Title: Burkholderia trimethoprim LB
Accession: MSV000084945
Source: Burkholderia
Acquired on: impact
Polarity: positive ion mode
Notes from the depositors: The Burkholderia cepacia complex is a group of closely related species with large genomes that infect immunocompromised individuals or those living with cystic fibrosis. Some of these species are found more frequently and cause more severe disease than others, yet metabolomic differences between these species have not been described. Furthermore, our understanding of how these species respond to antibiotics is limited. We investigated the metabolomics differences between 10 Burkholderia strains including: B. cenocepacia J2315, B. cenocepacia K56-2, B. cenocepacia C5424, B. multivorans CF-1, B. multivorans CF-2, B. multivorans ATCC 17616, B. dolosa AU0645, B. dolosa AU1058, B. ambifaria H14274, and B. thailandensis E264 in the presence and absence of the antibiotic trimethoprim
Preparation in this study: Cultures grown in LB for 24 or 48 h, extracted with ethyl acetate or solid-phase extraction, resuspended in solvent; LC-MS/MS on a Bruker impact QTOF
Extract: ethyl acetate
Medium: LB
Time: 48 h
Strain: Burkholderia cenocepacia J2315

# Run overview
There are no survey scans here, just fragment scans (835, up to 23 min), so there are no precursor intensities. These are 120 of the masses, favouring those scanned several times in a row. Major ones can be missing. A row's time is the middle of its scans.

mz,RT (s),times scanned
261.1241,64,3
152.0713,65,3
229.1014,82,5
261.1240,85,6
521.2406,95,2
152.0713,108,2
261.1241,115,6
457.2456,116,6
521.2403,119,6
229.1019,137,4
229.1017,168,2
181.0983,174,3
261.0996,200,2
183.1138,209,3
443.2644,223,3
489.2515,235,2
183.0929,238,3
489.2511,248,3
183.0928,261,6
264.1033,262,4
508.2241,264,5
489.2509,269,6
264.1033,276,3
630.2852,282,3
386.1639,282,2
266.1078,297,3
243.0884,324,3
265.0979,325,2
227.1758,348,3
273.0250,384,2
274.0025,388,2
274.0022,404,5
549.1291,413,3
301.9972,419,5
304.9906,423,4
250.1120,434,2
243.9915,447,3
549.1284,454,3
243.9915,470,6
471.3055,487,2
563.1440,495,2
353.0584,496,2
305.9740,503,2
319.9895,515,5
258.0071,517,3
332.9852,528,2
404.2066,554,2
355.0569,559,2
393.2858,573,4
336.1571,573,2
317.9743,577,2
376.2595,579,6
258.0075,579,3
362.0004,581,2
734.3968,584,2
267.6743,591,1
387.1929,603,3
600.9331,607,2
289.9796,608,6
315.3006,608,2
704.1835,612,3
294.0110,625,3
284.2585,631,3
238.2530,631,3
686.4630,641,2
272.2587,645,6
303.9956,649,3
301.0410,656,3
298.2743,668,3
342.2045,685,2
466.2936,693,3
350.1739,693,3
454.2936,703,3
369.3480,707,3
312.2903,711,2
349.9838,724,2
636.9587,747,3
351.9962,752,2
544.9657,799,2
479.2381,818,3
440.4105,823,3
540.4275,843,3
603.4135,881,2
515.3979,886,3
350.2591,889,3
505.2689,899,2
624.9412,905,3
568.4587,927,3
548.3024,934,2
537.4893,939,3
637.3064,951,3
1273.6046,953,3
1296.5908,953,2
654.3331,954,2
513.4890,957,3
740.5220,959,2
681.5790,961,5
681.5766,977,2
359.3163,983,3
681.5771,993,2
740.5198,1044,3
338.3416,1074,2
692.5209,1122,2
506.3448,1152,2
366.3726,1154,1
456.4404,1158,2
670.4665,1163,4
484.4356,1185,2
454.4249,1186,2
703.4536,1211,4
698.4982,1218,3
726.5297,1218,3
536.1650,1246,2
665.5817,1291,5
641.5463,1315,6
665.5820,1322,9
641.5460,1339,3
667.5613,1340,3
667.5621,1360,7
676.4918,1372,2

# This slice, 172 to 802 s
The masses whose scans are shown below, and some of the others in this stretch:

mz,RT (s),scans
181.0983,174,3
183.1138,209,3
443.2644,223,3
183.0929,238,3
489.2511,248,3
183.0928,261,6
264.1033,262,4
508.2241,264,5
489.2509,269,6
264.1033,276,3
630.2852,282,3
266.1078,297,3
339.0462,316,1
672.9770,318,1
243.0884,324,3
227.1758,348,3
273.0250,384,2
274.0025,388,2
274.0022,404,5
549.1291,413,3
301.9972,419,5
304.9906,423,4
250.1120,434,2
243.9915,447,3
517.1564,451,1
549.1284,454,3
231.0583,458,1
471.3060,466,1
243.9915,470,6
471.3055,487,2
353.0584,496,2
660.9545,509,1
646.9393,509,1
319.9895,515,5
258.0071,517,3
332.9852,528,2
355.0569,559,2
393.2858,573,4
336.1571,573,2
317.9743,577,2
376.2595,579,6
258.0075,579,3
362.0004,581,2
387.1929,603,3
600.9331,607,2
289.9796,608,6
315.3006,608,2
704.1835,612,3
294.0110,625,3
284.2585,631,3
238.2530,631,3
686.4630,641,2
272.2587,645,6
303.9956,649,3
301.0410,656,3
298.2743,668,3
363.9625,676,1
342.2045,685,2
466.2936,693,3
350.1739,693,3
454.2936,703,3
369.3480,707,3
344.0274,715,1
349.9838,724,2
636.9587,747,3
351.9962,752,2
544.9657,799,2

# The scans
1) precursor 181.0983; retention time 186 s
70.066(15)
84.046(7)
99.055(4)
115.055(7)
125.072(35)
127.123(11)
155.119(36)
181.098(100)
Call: Composition C9H13N2O2+; not identified further. Estimated probability 0.99.
Fragment ions: 181.098 precursor; 125.072 C6H9N2O+ (C3H4O lost); 99.055 C4H7N2O+ (C5H6O lost); 84.046 C4H6NO+ (C5H7NO lost); 70.066 C4H8N+ (C5H5NO2 lost)

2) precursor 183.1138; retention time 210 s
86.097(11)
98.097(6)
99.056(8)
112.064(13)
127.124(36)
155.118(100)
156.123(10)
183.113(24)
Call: Likely formula C9H14N2O2 ([M+H]+, ion C9H15N2O2+). Estimated probability 0.78.
Candidates for C9H14N2O2 [M+H]+, with the chance of each: Cyclo(dehydroala-Leu), C=C1NC(=O)C(CC(C)C)NC1=O, p=0.25; Brevibactin B, CC=C1NC(=O)C(C(C)C)NC1=O, p=0.04; none of these, p=0.71
Fragment ions: 183.113 precursor; 155.118 C8H15N2O+ (CO lost); 127.124 C7H15N2+ (C2O2 lost); 99.056 C4H7N2O+ (C5H8O lost); 98.097 C6H12N+ (C3H3NO2 lost); 86.097 C5H12N+ (C4H3NO2 lost)

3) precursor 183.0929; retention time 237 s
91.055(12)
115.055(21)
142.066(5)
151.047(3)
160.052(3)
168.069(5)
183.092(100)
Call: [M+H]+ of C12H10N2, probably Harman, Cc1nccc2c1[nH]c1ccccc12. Estimated probability 0.86. Likely class: Harmala alkaloids.
Candidates for C12H10N2 [M+H]+, with the chance of each: Harman, Cc1nccc2c1[nH]c1ccccc12, p=0.86; none of these, p=0.14
Fragment ions: 183.092 precursor; 142.066 C10H8N+ (C2H3N lost); 115.055 C9H7+ (C3H4N2 lost); 91.055 C7H7+ (C5H4N2 lost)

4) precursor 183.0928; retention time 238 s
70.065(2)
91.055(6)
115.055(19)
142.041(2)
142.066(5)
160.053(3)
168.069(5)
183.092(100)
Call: [M+H]+ of C12H10N2, probably Harman, Cc1nccc2c1[nH]c1ccccc12. Estimated probability 0.87.
Candidates for C12H10N2 [M+H]+, with the chance of each: Harman, Cc1nccc2c1[nH]c1ccccc12, p=0.87; none of these, p=0.13
Fragment ions: 183.092 precursor; 142.066 C10H8N+ (C2H3N lost); 115.055 C9H7+ (C3H4N2 lost); 91.055 C7H7+ (C5H4N2 lost)

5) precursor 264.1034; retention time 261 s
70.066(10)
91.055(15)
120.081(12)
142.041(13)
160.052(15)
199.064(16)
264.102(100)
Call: Best ion formula, uncertain: C17H14NO2+. This scan alone may not settle the call. Estimated probability 0.68.
Fragment ions: 264.102 precursor; 91.055 C7H7+ (C10H7NO2 lost)

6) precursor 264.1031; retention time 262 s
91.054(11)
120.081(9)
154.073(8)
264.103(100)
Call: Best ion formula, uncertain: C17H14NO2+. This scan alone may not settle the call.

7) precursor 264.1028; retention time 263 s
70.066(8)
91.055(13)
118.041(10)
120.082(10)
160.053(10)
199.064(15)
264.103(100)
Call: Best ion formula, uncertain: C17H14NO2+. This scan alone may not settle the call. Estimated probability 0.69.
Fragment ions: 264.103 precursor; 91.055 C7H7+ (C10H7NO2 lost)

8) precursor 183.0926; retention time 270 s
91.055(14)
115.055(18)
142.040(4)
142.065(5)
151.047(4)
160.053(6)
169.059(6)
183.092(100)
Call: Tentatively Harman, Cc1nccc2c1[nH]c1ccccc12 or a related isomer (C12H10N2, [M+H]+). Estimated probability 0.62.
Candidates for C12H10N2 [M+H]+, with the chance of each: Harman, Cc1nccc2c1[nH]c1ccccc12, p=0.34; none of these, p=0.66
Fragment ions: 183.092 precursor; 142.065 C10H8N+ (C2H3N lost); 115.055 C9H7+ (C3H4N2 lost); 91.055 C7H7+ (C5H4N2 lost)

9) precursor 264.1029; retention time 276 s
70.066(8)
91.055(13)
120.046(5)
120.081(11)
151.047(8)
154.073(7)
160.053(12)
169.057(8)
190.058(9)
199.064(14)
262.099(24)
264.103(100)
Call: Small ions: 91.055 C7H7+, 70.066 C4H8N+. Possible markers: 91.055 (benzyl or tropylium), 70.066 (proline immonium).

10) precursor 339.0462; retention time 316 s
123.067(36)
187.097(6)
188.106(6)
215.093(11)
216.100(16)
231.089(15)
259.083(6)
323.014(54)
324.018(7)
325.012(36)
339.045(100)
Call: [M+H]+ of C13H15BrN4O2, probably Brodimoprim, COc1cc(Cc2cnc(N)nc2N)cc(OC)c1Br. Estimated probability 0.78. Likely class: Phenol ethers.
Candidates for C13H15BrN4O2 [M+H]+, with the chance of each: Brodimoprim, COc1cc(Cc2cnc(N)nc2N)cc(OC)c1Br, p=0.78; COc1cc(Cc2cnc(N)nc2N)cc(Br)c1OC, p=0.12; none of these, p=0.10
Fragment ions: 339.045 precursor; 323.014 C12H12BrN4O2+ (CH4 lost); 231.089 C11H11N4O2+ (C2H5Br lost); 215.093 C11H11N4O+ (C2H5BrO lost); 187.097 C10H11N4+ (C3H5BrO2 lost); 123.067 C5H7N4+

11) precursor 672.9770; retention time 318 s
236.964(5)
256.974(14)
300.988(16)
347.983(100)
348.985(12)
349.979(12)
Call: Likely inorganic or metal-containing ion. Estimated probability 0.80.

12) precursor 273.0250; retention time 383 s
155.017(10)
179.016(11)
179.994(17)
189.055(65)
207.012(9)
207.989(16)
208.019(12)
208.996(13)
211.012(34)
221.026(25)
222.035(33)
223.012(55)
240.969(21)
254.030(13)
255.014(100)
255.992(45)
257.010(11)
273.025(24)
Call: Losses from the precursor: H2O to 255.014. Tentative formulas, best first: C11H13O4S2+, score 0.32.

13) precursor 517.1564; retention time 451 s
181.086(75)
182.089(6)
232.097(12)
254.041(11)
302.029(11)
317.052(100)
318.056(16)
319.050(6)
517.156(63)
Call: Likely formula C24H28N4O5S2 ([M+H]+, ion C24H29N4O5S2+). Estimated probability 0.70.
Fragment ions: 517.156 precursor; 181.086 C10H13O3+

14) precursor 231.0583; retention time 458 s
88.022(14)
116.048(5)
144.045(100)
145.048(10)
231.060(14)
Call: [M+H]+ of C12H10N2OS; best candidate, uncertain: 3-(4,5-dihydro-1,3-thiazole-2-carbonyl)-1H-indole, O=C(C1=NCCS1)c1c[nH]c2ccccc12. Estimated probability 0.56. Likely class: Indoles and derivatives.
Candidates for C12H10N2OS [M+H]+, with the chance of each: 3-(4,5-dihydro-1,3-thiazole-2-carbonyl)-1H-indole, O=C(C1=NCCS1)c1c[nH]c2ccccc12, p=0.56; none of these, p=0.44
Fragment ions: 231.060 precursor; 144.045 C9H6NO+ (C3H5NS lost); 88.022 C3H6NS+ (C9H5NO lost)

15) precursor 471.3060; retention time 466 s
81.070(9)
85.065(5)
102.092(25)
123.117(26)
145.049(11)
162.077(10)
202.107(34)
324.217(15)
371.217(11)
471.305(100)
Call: Best ion formula, uncertain: C24H43N2O7+. This scan alone may not settle the call. Estimated probability 0.75.
Fragment ions: 471.305 precursor; 371.217 C18H31N2O6+ (C6H12O lost); 324.217 C18H30NO4+ (C6H13NO3 lost); 202.107 C9H16NO4+; 162.077 C6H12NO4+; 145.049 C6H9O4+; 123.117 C9H15+; 102.092 C5H12NO+; 85.065 C5H9O+; 81.070 C6H9+

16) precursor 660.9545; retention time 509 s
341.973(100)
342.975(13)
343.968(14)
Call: Likely inorganic or metal-containing ion. Estimated probability 0.80.

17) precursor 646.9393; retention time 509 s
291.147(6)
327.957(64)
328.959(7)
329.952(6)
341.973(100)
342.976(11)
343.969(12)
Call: Likely inorganic or metal-containing ion. Estimated probability 0.80.

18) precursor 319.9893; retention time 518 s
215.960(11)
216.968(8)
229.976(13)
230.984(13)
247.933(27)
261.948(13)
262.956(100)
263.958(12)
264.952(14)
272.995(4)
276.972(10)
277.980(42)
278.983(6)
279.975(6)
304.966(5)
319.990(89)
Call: Likely inorganic or metal-containing ion. Estimated probability 0.80.

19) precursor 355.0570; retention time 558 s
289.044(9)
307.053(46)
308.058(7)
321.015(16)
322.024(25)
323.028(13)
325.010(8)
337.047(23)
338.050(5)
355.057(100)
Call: Losses from the precursor: H2O to 337.047, CH4S to 307.053. Tentative formulas, best first: C19H16O3PS+, score 0.17; C15H12N2NaO7+, score 0.11.

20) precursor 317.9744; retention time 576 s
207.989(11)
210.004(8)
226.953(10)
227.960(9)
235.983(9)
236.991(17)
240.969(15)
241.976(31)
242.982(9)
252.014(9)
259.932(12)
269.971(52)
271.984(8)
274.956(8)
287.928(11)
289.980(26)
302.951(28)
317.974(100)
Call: Likely inorganic or metal-containing ion. Estimated probability 0.80.

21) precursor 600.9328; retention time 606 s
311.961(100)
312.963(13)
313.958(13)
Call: Likely inorganic or metal-containing ion. Estimated probability 0.80.

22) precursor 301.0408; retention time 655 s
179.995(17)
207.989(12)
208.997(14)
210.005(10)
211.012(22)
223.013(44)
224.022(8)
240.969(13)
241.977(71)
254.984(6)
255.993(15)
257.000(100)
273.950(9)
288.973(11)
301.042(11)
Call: Reads as iron adduct ion (FeC8H21O6S+). Estimated probability 0.65.

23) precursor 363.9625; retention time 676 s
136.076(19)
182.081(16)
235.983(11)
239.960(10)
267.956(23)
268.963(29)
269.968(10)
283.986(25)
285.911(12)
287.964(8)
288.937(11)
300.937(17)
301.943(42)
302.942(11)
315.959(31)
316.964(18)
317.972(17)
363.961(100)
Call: Likely inorganic or metal-containing ion. Estimated probability 0.80.

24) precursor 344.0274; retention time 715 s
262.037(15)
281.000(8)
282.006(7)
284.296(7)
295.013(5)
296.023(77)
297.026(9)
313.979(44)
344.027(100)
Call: Losses from the precursor: CH4S to 296.023. Tentative formulas, best first: C13H14NO6S2+, score 0.40.

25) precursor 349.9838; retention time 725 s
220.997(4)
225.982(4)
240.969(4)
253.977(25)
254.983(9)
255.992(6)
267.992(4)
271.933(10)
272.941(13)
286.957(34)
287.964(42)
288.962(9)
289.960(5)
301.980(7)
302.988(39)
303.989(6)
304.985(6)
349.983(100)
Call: Likely inorganic or metal-containing ion. Estimated probability 0.80.

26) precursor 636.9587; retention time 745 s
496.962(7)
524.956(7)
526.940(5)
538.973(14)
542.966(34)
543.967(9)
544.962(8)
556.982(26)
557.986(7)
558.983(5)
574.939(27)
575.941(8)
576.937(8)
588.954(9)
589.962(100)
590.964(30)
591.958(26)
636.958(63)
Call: Likely inorganic or metal-containing ion. Estimated probability 0.80.

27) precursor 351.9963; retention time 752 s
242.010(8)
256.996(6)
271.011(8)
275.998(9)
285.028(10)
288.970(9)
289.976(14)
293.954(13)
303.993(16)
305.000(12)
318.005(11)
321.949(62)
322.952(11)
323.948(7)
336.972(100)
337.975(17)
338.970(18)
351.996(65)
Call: Likely inorganic or metal-containing ion. Estimated probability 0.80.

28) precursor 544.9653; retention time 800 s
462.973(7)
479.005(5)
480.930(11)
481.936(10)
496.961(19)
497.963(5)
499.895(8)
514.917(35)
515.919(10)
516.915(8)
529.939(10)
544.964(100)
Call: Likely inorganic or metal-containing ion. Estimated probability 0.80.

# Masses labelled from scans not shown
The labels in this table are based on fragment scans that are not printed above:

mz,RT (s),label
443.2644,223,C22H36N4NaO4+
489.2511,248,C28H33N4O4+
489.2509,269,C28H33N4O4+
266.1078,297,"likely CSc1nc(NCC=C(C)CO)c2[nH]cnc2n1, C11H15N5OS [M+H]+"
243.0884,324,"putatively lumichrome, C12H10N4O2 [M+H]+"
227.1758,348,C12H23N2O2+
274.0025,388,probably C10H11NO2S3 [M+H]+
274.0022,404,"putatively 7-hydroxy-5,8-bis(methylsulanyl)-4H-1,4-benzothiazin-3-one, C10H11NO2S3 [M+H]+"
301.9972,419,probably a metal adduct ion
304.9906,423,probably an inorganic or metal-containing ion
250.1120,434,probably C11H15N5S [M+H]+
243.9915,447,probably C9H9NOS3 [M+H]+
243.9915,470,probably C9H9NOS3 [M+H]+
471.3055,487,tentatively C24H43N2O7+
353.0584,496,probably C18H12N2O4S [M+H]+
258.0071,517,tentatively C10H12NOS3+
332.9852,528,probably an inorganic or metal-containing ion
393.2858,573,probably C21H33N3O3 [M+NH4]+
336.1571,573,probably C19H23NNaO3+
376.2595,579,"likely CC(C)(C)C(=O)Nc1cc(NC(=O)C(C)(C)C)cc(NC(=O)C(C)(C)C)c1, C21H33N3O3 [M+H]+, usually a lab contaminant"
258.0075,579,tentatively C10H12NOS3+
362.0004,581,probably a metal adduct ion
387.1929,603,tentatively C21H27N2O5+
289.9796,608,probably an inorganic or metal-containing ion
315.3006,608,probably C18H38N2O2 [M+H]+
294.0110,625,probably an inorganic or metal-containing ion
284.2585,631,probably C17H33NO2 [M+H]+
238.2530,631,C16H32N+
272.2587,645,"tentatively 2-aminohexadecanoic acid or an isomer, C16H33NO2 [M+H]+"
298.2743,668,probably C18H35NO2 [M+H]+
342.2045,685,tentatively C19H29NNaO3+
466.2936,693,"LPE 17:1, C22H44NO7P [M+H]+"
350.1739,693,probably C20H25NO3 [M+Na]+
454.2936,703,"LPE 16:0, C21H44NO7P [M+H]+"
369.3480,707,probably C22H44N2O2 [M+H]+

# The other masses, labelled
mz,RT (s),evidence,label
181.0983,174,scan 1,C9H13N2O2+
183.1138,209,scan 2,probably C9H14N2O2 [M+H]+
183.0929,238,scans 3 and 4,"likely Harman, C12H10N2 [M+H]+"
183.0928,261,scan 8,"tentatively Harman or an isomer, C12H10N2 [M+H]+"
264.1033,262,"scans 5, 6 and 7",tentatively C17H14NO2+
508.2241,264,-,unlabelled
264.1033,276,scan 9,unlabelled
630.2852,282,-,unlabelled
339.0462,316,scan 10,"likely Brodimoprim, C13H15BrN4O2 [M+H]+"
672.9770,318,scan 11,probably an inorganic or metal-containing ion
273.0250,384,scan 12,unlabelled
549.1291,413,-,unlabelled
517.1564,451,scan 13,probably C24H28N4O5S2 [M+H]+
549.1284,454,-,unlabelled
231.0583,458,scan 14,"tentatively 3-(4,5-dihydro-1,3-thiazole-2-carbonyl)-1H-indole, C12H10N2OS [M+H]+"
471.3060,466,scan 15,tentatively C24H43N2O7+
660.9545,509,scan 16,probably an inorganic or metal-containing ion
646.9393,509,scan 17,probably an inorganic or metal-containing ion
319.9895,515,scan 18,probably an inorganic or metal-containing ion
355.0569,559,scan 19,unlabelled
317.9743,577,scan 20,probably an inorganic or metal-containing ion
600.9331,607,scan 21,probably an inorganic or metal-containing ion
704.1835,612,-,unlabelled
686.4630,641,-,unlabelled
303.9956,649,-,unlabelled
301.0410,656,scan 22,probably an iron adduct ion
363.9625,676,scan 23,probably an inorganic or metal-containing ion
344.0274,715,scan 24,unlabelled
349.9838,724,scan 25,probably an inorganic or metal-containing ion
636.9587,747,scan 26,probably an inorganic or metal-containing ion
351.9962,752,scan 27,probably an inorganic or metal-containing ion
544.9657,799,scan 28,probably an inorganic or metal-containing ion